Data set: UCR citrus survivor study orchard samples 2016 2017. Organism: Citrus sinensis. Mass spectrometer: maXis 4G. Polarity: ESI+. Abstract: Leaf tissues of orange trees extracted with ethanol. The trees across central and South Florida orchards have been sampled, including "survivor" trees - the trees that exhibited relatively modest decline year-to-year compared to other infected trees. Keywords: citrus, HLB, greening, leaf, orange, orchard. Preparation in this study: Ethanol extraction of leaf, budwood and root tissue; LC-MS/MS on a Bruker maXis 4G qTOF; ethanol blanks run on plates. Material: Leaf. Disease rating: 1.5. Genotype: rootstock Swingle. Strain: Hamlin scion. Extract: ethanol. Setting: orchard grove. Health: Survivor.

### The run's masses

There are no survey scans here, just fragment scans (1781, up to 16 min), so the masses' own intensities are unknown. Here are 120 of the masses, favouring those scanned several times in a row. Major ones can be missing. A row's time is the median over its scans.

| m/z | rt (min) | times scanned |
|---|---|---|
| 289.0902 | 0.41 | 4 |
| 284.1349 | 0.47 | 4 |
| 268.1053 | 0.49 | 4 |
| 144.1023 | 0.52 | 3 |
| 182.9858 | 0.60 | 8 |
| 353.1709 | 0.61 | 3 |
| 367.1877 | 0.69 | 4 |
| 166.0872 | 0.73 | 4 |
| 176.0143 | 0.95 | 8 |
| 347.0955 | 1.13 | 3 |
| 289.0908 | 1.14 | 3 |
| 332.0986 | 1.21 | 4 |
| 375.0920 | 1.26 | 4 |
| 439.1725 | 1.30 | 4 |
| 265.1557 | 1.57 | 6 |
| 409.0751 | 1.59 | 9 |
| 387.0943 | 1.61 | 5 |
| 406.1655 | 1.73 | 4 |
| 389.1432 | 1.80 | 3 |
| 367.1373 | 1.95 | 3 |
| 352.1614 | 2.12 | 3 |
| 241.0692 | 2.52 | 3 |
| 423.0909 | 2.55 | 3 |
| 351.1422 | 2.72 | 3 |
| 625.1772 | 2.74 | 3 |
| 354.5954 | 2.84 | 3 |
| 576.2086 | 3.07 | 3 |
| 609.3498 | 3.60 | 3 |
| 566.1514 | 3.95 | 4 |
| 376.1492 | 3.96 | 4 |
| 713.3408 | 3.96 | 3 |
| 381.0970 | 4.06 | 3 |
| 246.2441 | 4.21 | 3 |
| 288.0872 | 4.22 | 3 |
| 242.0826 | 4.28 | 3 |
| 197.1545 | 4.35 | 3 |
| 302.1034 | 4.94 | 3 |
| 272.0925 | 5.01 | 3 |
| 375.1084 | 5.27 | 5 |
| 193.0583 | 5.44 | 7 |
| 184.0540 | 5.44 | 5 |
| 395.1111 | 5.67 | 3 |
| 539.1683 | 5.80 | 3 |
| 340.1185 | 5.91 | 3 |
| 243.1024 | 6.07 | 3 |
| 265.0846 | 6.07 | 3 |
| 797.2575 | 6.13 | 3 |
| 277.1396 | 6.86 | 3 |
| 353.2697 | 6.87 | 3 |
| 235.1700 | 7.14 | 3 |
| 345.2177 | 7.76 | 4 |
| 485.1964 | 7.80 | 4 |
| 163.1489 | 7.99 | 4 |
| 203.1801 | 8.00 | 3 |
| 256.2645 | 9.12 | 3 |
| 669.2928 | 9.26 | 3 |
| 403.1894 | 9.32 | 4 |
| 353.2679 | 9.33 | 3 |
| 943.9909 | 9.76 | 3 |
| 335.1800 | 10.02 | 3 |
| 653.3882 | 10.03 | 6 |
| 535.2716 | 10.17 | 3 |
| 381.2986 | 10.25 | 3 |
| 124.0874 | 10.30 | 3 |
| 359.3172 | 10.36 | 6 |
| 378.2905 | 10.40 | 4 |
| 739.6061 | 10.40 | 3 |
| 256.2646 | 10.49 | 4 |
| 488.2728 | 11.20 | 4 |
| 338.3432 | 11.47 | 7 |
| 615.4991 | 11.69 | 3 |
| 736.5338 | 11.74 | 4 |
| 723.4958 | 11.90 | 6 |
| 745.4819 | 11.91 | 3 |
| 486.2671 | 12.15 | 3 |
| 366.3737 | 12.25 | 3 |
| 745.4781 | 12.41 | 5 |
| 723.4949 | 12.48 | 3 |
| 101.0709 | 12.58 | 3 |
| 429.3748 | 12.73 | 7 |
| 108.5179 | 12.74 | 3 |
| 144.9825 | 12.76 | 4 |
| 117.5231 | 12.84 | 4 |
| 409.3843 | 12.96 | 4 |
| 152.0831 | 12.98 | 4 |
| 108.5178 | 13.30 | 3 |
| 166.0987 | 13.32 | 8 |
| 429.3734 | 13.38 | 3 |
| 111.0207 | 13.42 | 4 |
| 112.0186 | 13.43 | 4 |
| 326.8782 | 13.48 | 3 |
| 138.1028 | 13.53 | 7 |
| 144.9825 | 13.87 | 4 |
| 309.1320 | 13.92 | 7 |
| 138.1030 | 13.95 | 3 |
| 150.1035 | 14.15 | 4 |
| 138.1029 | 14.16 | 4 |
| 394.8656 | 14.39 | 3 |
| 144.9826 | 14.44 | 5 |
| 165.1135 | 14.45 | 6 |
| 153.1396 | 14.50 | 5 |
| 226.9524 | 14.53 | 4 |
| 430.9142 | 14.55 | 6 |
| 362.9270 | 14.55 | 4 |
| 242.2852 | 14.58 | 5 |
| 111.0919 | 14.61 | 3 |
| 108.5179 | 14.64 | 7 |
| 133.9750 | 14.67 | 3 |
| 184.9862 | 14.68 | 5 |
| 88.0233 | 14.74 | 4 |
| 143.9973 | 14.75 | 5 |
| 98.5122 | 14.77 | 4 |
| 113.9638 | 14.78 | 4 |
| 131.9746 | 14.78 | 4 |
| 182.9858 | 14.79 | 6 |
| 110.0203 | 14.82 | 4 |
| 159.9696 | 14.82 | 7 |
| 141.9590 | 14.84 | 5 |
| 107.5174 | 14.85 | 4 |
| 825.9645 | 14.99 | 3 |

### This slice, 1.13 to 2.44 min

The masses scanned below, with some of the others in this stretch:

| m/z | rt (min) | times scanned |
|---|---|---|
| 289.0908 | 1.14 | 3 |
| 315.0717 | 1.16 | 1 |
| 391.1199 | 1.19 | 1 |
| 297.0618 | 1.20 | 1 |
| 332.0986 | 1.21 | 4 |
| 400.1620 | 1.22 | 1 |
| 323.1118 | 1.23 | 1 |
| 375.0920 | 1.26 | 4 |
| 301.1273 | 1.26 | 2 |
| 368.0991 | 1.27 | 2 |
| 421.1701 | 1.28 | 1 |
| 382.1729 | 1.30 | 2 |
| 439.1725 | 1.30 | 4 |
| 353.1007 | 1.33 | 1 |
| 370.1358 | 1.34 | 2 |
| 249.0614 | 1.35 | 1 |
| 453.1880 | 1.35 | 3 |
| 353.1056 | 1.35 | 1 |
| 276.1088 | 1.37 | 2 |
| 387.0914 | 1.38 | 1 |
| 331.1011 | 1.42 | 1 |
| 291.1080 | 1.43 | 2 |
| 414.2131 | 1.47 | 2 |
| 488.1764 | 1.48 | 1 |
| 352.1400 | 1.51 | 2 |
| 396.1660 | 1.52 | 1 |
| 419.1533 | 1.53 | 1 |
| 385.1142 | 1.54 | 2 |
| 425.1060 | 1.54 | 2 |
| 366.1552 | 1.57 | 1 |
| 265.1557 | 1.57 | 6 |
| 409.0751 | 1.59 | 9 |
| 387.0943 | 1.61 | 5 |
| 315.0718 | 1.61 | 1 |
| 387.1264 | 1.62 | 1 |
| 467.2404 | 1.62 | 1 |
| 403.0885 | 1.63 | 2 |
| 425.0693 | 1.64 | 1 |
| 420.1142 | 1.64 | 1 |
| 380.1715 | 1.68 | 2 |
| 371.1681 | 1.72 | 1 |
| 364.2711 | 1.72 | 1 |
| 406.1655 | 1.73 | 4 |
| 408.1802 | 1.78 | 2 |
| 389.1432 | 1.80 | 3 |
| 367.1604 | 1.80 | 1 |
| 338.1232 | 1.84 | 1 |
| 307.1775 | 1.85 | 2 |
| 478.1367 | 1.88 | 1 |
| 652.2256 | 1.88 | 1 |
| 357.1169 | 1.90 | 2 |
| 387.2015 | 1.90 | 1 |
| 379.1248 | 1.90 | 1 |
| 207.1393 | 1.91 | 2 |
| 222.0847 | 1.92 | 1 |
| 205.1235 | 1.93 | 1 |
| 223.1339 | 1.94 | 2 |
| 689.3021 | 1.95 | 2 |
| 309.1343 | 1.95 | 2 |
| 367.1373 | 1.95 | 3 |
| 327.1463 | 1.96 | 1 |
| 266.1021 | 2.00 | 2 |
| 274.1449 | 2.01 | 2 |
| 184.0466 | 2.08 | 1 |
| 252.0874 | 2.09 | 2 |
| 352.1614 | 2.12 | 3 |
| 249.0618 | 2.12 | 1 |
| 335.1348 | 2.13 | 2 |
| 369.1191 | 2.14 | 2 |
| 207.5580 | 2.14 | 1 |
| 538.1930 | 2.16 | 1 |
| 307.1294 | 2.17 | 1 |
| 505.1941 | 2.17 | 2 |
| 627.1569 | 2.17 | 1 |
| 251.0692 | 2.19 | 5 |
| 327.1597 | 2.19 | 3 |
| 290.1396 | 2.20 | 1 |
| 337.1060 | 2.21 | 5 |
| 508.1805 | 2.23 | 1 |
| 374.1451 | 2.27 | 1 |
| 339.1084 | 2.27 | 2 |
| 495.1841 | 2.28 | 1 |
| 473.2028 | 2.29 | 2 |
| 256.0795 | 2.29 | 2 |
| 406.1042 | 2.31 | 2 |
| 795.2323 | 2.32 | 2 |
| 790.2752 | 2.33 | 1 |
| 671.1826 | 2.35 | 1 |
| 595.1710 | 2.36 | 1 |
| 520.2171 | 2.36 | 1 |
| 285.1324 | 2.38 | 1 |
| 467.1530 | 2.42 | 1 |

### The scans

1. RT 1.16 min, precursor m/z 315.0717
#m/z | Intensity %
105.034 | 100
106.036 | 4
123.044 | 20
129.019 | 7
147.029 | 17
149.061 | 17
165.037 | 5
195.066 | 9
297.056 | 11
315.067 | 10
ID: Tentatively 2-benzoyloxy-3,4,5-trihydroxyhexanedioic acid, O=C(OC(C(=O)O)C(O)C(O)C(O)C(=O)O)c1ccccc1 (C13H14O9, [M+H]+). (p = 0.60).
Peak formulas, by exact mass:
315.067 = C13H15O9+ precursor
195.066 = C10H11O4+
147.029 = C5H7O5+
129.019 = C5H5O4+
123.044 = C7H7O2+
105.034 = C7H5O+
Ranked candidates for C13H14O9 [M+H]+:
60% 2-benzoyloxy-3,4,5-trihydroxyhexanedioic acid, O=C(OC(C(=O)O)C(O)C(O)C(O)C(=O)O)c1ccccc1
40% none of these

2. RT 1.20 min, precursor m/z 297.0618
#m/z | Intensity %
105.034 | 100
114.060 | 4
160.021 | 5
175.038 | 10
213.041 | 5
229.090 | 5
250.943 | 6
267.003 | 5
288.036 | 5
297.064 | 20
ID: Appears at about the same time as scan 1, and the two masses fit one molecule, C13H14O9, as [M+H]+ there and [M+H-H2O]+ here. That would make the ion C13H13O8+.
Peak formulas, by exact mass:
213.041 = C9H9O6+
175.038 = C10H7O3+
105.034 = C7H5O+

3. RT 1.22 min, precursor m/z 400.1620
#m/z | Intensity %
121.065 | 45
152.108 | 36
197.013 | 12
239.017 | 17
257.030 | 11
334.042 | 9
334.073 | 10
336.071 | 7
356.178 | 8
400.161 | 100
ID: Ion C18H26NO9+, likely [M+H]+ of C18H25NO9; structure open. (p = 0.91). Likely class: Organooxygen compounds. A better scan would help confirm this.
Peak formulas, by exact mass:
400.161 = C18H26NO9+ precursor
257.030 = C10H9O8+
239.017 = C10H7O7+
152.108 = C9H14NO+
121.065 = C8H9O+
Ranked candidates for C18H25NO9 [M+H]+:
20% CNCCc1ccc(OC2OC(COC(=O)CC(=O)O)C(O)C(O)C2O)cc1 (in silico)
80% none of these

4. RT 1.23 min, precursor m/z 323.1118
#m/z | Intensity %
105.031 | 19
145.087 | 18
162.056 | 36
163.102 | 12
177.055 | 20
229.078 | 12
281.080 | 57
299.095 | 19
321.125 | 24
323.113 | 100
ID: Mass differences fit C6H10O4 to 177.055.

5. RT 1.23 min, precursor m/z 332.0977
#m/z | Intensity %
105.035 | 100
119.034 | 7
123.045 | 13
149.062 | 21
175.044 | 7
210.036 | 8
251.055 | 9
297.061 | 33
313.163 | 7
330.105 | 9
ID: Comes out with scan 1, and together they fit one molecule, C13H14O9, as [M+H]+ there and [M+NH4]+ here. The ion is then C13H18NO9+.
Peak formulas, by exact mass:
297.061 = C13H13O8+
251.055 = C12H11O6+
123.045 = C7H7O2+
119.034 = C4H7O4+
105.035 = C7H5O+
Ranked candidates for C13H14O9 [M+NH4]+:
45% 2-benzoyloxy-3,4,5-trihydroxyhexanedioic acid, O=C(OC(C(=O)O)C(O)C(O)C(O)C(=O)O)c1ccccc1
4% O=C(OC(C(O)C(=O)O)C(O)C(O)C(=O)O)c1ccccc1 (in silico)
51% none of these

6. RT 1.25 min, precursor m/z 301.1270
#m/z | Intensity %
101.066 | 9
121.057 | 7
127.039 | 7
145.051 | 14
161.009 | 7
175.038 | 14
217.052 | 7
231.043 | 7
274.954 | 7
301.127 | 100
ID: Best ion formula, uncertain: C14H21O7+. A better scan would help confirm this.

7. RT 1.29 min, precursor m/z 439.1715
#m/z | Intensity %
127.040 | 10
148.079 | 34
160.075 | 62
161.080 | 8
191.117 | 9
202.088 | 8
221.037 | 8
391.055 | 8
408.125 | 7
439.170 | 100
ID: Ion C20H27N2O9+, likely [M+H]+ of C20H26N2O9; structure open. A better scan would help confirm this. (p = 0.93).
Peak formulas, by exact mass:
439.170 = C20H27N2O9+ precursor
408.125 = C19H22NO9+
191.117 = C11H15N2O+
160.075 = C10H10NO+
127.040 = C6H7O3+
Ranked candidates for C20H26N2O9 [M+H]+:
16% CNCCc1c[nH]c2ccc(OC3OC(COC(=O)CC(=O)O)C(O)C(O)C3O)cc12 (in silico)
84% none of these

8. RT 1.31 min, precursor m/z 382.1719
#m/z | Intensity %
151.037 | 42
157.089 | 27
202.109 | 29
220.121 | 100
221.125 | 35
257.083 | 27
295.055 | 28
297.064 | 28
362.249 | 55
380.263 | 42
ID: Ion formula C15H28NO10+; adduct and structure open. A better scan would help confirm this.

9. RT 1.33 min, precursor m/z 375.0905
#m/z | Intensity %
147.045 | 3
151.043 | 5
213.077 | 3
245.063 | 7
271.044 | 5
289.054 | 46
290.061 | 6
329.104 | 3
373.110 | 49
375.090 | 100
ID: Ion C13H20NaO11+, likely [M+Na]+ of C13H20O11; structure open. (p = 0.86).
Peak formulas, by exact mass:
375.090 = C13H20NaO11+ precursor
213.077 = C10H13O5+
147.045 = C9H7O2+
Ranked candidates for C13H20O11 [M+Na]+:
15% CC(C)(OC1OC(COC(=O)CC(=O)O)C(O)C(O)C1O)C(=O)O (in silico)
85% none of these

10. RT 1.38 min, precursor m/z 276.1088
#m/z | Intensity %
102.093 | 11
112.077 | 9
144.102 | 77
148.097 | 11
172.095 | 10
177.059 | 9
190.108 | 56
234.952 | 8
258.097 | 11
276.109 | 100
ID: Ion C11H18NO7+, likely [M+H]+ of C11H17NO7; structure open. (p = 0.92). Likely class: Carboxylic acids and derivatives.
Peak formulas, by exact mass:
276.109 = C11H18NO7+ precursor
258.097 = C11H16NO6+
190.108 = C8H16NO4+
172.095 = C8H14NO3+
148.097 = C6H14NO3+
144.102 = C7H14NO2+

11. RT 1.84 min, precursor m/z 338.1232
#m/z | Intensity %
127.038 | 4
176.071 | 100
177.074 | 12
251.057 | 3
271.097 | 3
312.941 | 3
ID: Ion C16H20NO7+, likely [M+H]+ of C16H19NO7; structure open. (p = 0.92).
Peak formulas, by exact mass:
176.071 = C10H10NO2+
Ranked candidates for C16H19NO7 [M+H]+:
14% Cn1c(=O)cc(OC2OC(CO)C(O)C(O)C2O)c2ccccc21 (in silico)
86% none of these

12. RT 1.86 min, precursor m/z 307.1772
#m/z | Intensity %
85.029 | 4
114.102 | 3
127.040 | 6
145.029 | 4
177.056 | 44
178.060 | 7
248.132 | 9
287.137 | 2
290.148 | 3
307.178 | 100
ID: Ion C15H23N4O3+, likely [M+H]+ of C15H22N4O3; structure open. (p = 0.92). Likely class: Cinnamic acids and derivatives.
Peak formulas, by exact mass:
307.178 = C15H23N4O3+ precursor
290.148 = C15H20N3O3+
177.056 = C10H9O3+
145.029 = C9H5O2+
127.040 = C6H7O3+
114.102 = C5H12N3+
85.029 = C4H5O2+
Ranked candidates for C15H22N4O3 [M+H]+:
15% Feruloyl agmatine, COc1cc(C=CC(=O)NCCCCNC(=N)N)ccc1O
85% none of these

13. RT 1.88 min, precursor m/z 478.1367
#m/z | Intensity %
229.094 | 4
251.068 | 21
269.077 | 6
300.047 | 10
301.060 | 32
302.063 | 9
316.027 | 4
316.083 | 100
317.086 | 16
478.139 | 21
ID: Best ion formula, uncertain: C22H24NO11+. (p = 0.58).
Peak formulas, by exact mass:
478.139 = C22H24NO11+ precursor
316.083 = C16H14NO6+
316.027 = C11H10NO10+
251.068 = C16H11O3+

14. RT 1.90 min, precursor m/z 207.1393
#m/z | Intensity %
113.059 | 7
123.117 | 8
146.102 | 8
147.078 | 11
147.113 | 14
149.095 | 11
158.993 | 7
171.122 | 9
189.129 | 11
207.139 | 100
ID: Ion formula C13H19O2+; adduct and structure open. A better scan would help confirm this.

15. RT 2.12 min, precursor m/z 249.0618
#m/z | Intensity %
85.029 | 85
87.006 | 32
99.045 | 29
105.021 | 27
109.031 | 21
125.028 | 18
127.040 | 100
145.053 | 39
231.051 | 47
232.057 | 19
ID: Best ion formula, uncertain: C9H13O8+. A better scan would help confirm this.

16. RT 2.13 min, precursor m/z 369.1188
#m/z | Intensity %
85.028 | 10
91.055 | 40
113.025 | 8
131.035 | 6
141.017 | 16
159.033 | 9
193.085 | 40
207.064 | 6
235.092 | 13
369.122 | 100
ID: Mass differences fit C6H10O5 to 207.064, C6H8O6 to 193.085. Fragments with one fitting formula: 91.055 C7H7+, 85.028 C4H5O2+.

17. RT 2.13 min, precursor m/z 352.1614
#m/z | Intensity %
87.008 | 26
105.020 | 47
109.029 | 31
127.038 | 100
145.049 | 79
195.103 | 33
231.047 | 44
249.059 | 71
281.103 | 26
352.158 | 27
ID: Ion formula C14H26NO9+; adduct and structure open. A better scan would help confirm this. (p = 0.94).
Peak formulas, by exact mass:
352.158 = C14H26NO9+ precursor
281.103 = C14H17O6+
249.059 = C9H13O8+
195.103 = C11H15O3+
145.049 = C6H9O4+
127.038 = C6H7O3+
109.029 = C6H5O2+
87.008 = C3H3O3+

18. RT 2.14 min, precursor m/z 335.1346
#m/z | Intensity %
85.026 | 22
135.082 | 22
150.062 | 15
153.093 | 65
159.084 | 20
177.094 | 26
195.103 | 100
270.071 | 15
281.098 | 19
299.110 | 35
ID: Unknown.

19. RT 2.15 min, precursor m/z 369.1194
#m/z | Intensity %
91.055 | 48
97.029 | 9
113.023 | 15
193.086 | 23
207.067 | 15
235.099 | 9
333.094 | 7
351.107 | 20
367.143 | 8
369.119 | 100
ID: Best ion formula, uncertain: C17H21O9+. A better scan would help confirm this. (p = 0.86).
Peak formulas, by exact mass:
369.119 = C17H21O9+ precursor
351.107 = C17H19O8+
333.094 = C17H17O7+
193.086 = C11H13O3+
113.023 = C5H5O3+
97.029 = C5H5O2+
91.055 = C7H7+

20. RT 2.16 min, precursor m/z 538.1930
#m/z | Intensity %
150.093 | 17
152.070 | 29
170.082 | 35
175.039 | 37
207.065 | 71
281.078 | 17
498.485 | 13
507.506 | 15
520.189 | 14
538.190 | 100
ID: Ion C25H32NO12+, likely [M+H]+ of C25H31NO12; structure open. A better scan would help confirm this. (p = 0.92).
Peak formulas, by exact mass:
538.190 = C25H32NO12+ precursor
281.078 = C17H13O4+
207.065 = C11H11O4+
175.039 = C10H7O3+
170.082 = C8H12NO3+
152.070 = C8H10NO2+
Ranked candidates for C25H31NO12 [M+H]+:
16% COc1cc(C=CC(=O)OCC2OC(OCc3cnc(C)c(O)c3CO)C(O)C(O)C2O)cc(OC)c1O (in silico)
84% none of these

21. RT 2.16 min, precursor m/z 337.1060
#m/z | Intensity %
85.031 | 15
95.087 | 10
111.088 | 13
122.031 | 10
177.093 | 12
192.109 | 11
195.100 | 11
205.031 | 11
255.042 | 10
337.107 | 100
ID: Ion formula C18H18NaO5+; adduct and structure open. This ion alone may not settle the call.

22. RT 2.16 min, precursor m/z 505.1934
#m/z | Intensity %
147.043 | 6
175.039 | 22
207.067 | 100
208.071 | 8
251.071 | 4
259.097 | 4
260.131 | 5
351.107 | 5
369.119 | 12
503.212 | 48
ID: [M+H]+ of C22H32O13; a weak lead is COc1cc(C=CC(=O)OCC2OC(OCC(O)C(C)(O)CO)C(O)C(O)C2O)cc(OC)c1O or something close to it. (p = 0.50). Likely class: Fatty Acyls.
Peak formulas, by exact mass:
369.119 = C17H21O9+
207.067 = C11H11O4+
175.039 = C10H7O3+
147.043 = C9H7O2+
Ranked candidates for C22H32O13 [M+H]+:
25% COc1cc(C=CC(=O)OCC2OC(OCC(O)C(C)(O)CO)C(O)C(O)C2O)cc(OC)c1O
10% COc1cc(C=CC(=O)OCC2OC(OCC(C)(O)C(O)CO)C(O)C(O)C2O)cc(OC)c1O
65% none of these

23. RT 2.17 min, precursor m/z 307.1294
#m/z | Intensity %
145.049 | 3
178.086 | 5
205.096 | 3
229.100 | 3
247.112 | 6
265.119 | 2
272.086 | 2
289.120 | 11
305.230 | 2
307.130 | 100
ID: Best ion formula, uncertain: C15H19N2O5+. A better scan would help confirm this. (p = 0.76).
Peak formulas, by exact mass:
307.130 = C15H19N2O5+ precursor
289.120 = C15H17N2O4+
265.119 = C13H17N2O4+
205.096 = C11H13N2O2+
178.086 = C10H12NO2+
145.049 = C6H9O4+

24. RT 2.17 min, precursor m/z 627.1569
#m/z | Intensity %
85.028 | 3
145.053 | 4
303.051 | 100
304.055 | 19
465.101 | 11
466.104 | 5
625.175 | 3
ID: Ion C27H31O17+, likely [M+H]+ of C27H30O17; structure open. (p = 0.92). Likely class: Flavonoids.
Peak formulas, by exact mass:
465.101 = C21H21O12+
303.051 = C15H11O7+
Ranked candidates for C27H30O17 [M+H]+:
24% q-Gal-glu, O=c1c(OC2OC(CO)C(O)C(O)C2O)c(-c2ccc(O)c(O)c2)oc2cc(OC3OC(CO)C(O)C(O)C3O)cc(O)c12
7% Quercetin 3-gentiobioside, O=c1c(OC2OC(COC3OC(CO)C(O)C(O)C3O)C(O)C(O)C2O)c(-c2ccc(O)c(O)c2)oc2cc(O)cc(O)c12
7% Quercetin 3-O-sophoroside, O=c1c(OC2OC(CO)C(O)C(O)C2OC2OC(CO)C(O)C(O)C2O)c(-c2ccc(O)c(O)c2)oc2cc(O)cc(O)c12
4% Quercetin-3,4'-O-di-beta-glucoside, O=c1c(OC2OC(CO)C(O)C(O)C2O)c(-c2ccc(OC3OC(CO)C(O)C(O)C3O)c(O)c2)oc2cc(O)cc(O)c12
4% Quercetin 3-beta-laminaribioside, O=c1c(OC2OC(CO)C(O)C(OC3OC(CO)C(O)C(O)C3O)C2O)c(-c2ccc(O)c(O)c2)oc2cc(O)cc(O)c12
54% none of these

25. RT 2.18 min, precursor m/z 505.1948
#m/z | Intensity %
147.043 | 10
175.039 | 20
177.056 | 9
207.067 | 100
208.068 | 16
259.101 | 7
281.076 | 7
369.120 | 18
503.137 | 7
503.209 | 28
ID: Best ion formula, uncertain: C22H33O13+. A better scan would help confirm this.

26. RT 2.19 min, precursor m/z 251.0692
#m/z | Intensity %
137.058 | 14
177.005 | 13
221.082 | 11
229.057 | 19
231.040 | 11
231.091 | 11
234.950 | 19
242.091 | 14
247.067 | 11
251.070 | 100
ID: Best ion formula, uncertain: C14H12NaO3+. This ion alone may not settle the call.

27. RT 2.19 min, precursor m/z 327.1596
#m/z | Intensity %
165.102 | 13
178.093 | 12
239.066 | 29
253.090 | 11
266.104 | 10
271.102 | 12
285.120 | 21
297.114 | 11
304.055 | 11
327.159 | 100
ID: Best ion formula, uncertain: C20H23O4+. Some main peaks are unassigned, so the spectrum may be mixed.

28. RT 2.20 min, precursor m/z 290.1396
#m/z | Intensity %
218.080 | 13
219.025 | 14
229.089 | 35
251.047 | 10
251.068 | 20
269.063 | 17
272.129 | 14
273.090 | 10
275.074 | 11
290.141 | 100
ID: Ion formula C16H20NO4+; adduct and structure open. A better scan would help confirm this.

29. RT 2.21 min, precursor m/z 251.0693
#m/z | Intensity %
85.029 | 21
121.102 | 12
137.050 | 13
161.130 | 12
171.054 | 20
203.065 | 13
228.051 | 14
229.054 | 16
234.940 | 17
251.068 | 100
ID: Best ion formula, uncertain: C14H12NaO3+. This ion alone may not settle the call. Some main peaks are unassigned, so the spectrum may be mixed.

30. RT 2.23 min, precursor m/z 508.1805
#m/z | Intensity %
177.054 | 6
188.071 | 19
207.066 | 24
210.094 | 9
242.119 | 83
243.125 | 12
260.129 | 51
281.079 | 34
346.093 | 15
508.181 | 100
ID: Best ion formula, uncertain: C24H30NO11+. (p = 0.55).
Peak formulas, by exact mass:
508.181 = C24H30NO11+ precursor
346.093 = C17H16NO7+
281.079 = C17H13O4+
260.129 = C15H18NO3+
242.119 = C15H16NO2+
207.066 = C11H11O4+
188.071 = C11H10NO2+
177.054 = C10H9O3+

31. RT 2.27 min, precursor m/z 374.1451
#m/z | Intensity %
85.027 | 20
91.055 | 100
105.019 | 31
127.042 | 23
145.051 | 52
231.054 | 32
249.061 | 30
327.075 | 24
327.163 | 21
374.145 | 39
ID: Ion formula C16H24NO9+; adduct and structure open. A better scan would help confirm this. (p = 0.95).
Peak formulas, by exact mass:
374.145 = C16H24NO9+ precursor
249.061 = C9H13O8+
145.051 = C6H9O4+
105.019 = C3H5O4+
91.055 = C7H7+
85.027 = C4H5O2+

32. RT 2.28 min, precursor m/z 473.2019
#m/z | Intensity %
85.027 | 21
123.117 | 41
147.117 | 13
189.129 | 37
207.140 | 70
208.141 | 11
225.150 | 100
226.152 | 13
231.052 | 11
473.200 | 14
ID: Ion formula C22H33O11+; adduct and structure open. A better scan would help confirm this. (p = 0.94).
Peak formulas, by exact mass:
473.200 = C22H33O11+ precursor
225.150 = C13H21O3+
147.117 = C11H15+
123.117 = C9H15+
85.027 = C4H5O2+

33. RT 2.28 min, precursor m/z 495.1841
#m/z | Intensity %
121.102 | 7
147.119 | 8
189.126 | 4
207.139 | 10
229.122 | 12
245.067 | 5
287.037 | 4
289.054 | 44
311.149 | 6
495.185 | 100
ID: Best ion formula, uncertain: C22H32NaO11+. This ion alone may not settle the call. (p = 0.78).
Peak formulas, by exact mass:
495.185 = C22H32NaO11+ precursor
311.149 = C16H23O6+
245.067 = C10H13O7+
229.122 = C15H17O2+
207.139 = C13H19O2+
121.102 = C9H13+

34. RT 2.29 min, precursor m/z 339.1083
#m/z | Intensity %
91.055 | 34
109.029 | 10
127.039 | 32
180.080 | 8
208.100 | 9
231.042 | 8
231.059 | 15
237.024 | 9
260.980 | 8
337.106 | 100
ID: Ion formula C16H19O8+; adduct and structure open. A better scan would help confirm this. Some main peaks are unassigned, so the spectrum may be mixed.

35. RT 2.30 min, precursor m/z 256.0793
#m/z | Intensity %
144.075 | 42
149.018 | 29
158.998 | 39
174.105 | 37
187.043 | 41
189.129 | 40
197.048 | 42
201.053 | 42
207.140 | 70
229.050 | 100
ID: Fragments with one fitting formula: 144.075 C5H10N3O2+.

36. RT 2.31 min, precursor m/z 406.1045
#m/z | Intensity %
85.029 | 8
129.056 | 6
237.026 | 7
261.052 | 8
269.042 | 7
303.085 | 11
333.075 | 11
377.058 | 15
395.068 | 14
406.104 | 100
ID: Fragments with one fitting formula: 85.029 C4H5O2+.

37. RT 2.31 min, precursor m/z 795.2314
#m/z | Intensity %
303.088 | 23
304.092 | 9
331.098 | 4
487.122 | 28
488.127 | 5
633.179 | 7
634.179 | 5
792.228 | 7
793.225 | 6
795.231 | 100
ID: Best ion formula, uncertain: C34H44NaO20+. (p = 0.82).
Peak formulas, by exact mass:
795.231 = C34H44NaO20+ precursor
633.179 = C28H34NaO15+
303.088 = C16H15O6+

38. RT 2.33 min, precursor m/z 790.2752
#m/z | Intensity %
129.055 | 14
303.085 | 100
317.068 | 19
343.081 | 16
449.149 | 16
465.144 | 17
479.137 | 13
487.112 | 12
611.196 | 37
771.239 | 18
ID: Likely alpha-Glucosyl Hesperidin, COc1ccc(C2CC(=O)c3c(O)cc(OC4OC(COC5OC(C)C(O)C(O)C5O)C(OC5OC(CO)C(O)C(O)C5O)C(O)C4O)cc3O2)cc1O or a close isomer (C34H44O20, [M+NH4]+). (p = 0.82). Likely class: Flavonoids.
Peak formulas, by exact mass:
611.196 = C28H35O15+
487.112 = C13H27O19+
479.137 = C19H27O14+
465.144 = C15H29O16+
449.149 = C15H29O15+
343.081 = C18H15O7+
303.085 = C16H15O6+
129.055 = C6H9O3+
Ranked candidates for C34H44O20 [M+NH4]+:
32% alpha-Glucosyl Hesperidin, COc1ccc(C2CC(=O)c3c(O)cc(OC4OC(COC5OC(C)C(O)C(O)C5O)C(OC5OC(CO)C(O)C(O)C5O)C(O)C4O)cc3O2)cc1O
8% COc1cc(C2CC(=O)c3c(O)cc(OC4OC(CO)C(O)C(O)C4O)cc3O2)ccc1OC1OC(COC2OC(C)C(O)C(O)C2O)C(O)C(O)C1O
6% COc1ccc(C2CC(=O)c3c(O)cc(OC4OC(COC5OC(C)C(O)C(O)C5O)C(O)C(O)C4OC4OC(CO)C(O)C(O)C4O)cc3O2)cc1O
3% COc1cc(C2CC(=O)c3c(O)cc(OC4OC(COC5OC(C)C(O)C(O)C5O)C(O)C(O)C4OC4OC(CO)C(O)C(O)C4O)cc3O2)ccc1O (in silico)
51% none of these

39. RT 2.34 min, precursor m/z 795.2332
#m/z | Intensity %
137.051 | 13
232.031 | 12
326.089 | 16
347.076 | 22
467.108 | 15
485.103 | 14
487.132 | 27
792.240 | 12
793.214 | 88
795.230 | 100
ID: Comes out with scan 38, and together they fit one molecule, C34H44O20, as [M+NH4]+ there and [M+Na]+ here. That would make the ion C34H44NaO20+.

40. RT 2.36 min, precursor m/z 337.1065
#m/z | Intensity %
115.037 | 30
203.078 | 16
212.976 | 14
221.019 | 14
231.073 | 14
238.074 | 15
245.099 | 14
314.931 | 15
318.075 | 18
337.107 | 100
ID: No annotation.

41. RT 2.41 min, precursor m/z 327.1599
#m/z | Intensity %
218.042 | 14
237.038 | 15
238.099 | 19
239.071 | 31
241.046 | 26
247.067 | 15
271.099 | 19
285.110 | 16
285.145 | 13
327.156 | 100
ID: Best ion formula, uncertain: C20H23O4+.

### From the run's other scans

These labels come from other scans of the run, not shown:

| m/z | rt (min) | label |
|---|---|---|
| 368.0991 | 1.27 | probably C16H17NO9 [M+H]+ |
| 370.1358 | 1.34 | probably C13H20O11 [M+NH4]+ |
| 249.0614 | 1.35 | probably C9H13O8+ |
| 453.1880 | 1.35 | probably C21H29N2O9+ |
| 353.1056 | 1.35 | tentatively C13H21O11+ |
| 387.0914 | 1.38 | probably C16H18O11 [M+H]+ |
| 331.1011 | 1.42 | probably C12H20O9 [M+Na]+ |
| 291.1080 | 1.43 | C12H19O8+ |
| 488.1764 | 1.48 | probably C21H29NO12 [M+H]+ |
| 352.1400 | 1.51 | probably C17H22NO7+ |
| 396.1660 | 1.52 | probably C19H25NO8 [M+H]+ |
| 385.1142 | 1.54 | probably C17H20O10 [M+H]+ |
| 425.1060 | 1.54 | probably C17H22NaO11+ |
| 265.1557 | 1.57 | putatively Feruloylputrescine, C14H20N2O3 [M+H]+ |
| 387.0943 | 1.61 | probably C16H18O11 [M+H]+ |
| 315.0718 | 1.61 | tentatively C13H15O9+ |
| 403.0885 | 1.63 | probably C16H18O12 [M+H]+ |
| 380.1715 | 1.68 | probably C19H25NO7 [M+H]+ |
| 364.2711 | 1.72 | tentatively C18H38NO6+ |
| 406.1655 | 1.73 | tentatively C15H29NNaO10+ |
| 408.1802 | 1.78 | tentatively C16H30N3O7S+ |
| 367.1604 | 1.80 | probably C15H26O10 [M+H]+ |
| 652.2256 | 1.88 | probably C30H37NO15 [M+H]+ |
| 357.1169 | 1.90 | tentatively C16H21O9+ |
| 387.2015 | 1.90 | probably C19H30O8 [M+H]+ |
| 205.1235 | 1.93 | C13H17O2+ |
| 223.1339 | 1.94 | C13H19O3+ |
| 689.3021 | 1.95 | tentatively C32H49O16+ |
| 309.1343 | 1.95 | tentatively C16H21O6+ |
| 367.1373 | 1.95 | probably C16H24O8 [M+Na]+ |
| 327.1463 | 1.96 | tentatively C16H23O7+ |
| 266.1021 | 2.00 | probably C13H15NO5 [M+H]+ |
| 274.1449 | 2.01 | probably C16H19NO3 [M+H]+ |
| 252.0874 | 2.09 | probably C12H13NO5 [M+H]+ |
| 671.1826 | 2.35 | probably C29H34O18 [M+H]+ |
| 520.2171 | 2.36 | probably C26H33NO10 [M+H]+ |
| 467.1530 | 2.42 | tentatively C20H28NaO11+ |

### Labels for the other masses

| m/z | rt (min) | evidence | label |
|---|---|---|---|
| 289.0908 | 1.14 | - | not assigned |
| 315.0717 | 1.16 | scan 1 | tentatively 2-benzoyloxy-3,4,5-trihydroxyhexanedioic acid, C13H14O9 [M+H]+ |
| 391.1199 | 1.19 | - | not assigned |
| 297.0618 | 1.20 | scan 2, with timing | probably [M+H-H2O]+ of the molecule that gives 315.0717 (C13H14O9) |
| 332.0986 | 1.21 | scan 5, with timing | probably [M+NH4]+ of the molecule that gives 315.0717 (C13H14O9) |
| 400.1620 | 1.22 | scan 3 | probably C18H25NO9 [M+H]+ |
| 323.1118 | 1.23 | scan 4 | not assigned |
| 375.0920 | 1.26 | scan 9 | probably C13H20O11 [M+Na]+ |
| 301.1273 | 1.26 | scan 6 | tentatively C14H21O7+ |
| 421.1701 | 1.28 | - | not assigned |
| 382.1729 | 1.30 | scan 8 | probably C15H28NO10+ |
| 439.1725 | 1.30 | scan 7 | probably C20H26N2O9 [M+H]+ |
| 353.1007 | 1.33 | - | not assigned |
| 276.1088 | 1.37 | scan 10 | probably C11H17NO7 [M+H]+ |
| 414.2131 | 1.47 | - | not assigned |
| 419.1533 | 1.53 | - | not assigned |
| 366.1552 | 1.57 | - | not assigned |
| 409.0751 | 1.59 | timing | probably [M+Na]+ of the molecule that gives 387.0943 (C16H18O11) |
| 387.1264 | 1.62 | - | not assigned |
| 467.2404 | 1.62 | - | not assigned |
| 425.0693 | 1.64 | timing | probably [M+Na]+ of the molecule that gives 403.0885 (C16H18O12) |
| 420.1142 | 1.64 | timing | probably [M+NH4]+ of the molecule that gives 403.0885 (C16H18O12) |
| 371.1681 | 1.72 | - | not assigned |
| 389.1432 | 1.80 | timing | probably [M+Na]+ of the molecule that gives 367.1604 (C15H26O10) |
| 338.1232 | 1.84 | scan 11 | probably C16H19NO7 [M+H]+ |
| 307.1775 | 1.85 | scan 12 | probably C15H22N4O3 [M+H]+ |
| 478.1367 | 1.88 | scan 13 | tentatively C22H24NO11+ |
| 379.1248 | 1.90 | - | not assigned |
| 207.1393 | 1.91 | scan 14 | probably C13H19O2+ |
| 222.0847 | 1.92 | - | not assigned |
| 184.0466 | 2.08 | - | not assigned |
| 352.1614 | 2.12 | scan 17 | probably C14H26NO9+ |
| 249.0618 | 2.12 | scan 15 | tentatively C9H13O8+ |
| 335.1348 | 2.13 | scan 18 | not assigned |
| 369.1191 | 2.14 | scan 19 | tentatively C17H21O9+ |
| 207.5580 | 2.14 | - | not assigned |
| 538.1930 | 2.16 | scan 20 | probably C25H31NO12 [M+H]+ |
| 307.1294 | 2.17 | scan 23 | tentatively C15H19N2O5+ |
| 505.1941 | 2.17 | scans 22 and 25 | tentatively COc1cc(C=CC(=O)OCC2OC(OCC(O)C(C)(O)CO)C(O)C(O)C2O)cc(OC)c1O or an isomer, C22H32O13 [M+H]+ |
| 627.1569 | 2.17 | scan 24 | probably C27H30O17 [M+H]+ |
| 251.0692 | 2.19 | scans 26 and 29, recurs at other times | tentatively C14H12NaO3+ (perhaps background, or a peak's tail) |
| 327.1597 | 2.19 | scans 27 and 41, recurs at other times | tentatively C20H23O4+ (the spectrum may be mixed) (perhaps background, or a peak's tail) |
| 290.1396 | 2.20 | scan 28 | probably C16H20NO4+ |
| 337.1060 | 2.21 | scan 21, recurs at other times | probably C18H18NaO5+ (perhaps background, or a peak's tail) |
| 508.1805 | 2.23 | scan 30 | tentatively C24H30NO11+ |
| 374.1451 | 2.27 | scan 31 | probably C16H24NO9+ |
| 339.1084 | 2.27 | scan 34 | probably C16H19O8+ (the spectrum may be mixed) |
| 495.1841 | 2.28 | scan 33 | tentatively C22H32NaO11+ |
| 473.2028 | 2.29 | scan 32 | probably C22H33O11+ |
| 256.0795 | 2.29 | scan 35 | not assigned |
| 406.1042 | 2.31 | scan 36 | not assigned |
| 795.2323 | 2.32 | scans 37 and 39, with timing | probably [M+Na]+ of the molecule that gives 790.2752 (likely alpha-Glucosyl Hesperidin or an isomer) |
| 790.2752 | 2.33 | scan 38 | likely alpha-Glucosyl Hesperidin or an isomer, C34H44O20 [M+NH4]+ |
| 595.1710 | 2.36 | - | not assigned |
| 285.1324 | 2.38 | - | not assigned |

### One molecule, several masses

- At 1.16 min, 3 masses probably come from one molecule, tentatively 2-benzoyloxy-3,4,5-trihydroxyhexanedioic acid (C13H14O9): 315.0717 [M+H]+, 332.0986 [M+NH4]+ and 297.0618 [M+H-H2O]+.
- At 1.61 min, 2 masses probably come from one molecule, C16H18O11: 387.0943 [M+H]+ and 409.0751 [M+Na]+.
- At 1.63 min, 3 masses probably come from one molecule, C16H18O12: 403.0885 [M+H]+, 425.0693 [M+Na]+ and 420.1142 [M+NH4]+.
- At 1.80 min, 2 masses probably come from one molecule, C15H26O10: 367.1604 [M+H]+ and 389.1432 [M+Na]+.
- At 2.33 min, 2 masses probably come from one molecule, likely alpha-Glucosyl Hesperidin or an isomer (C34H44O20): 790.2752 [M+NH4]+ and 795.2323 [M+Na]+.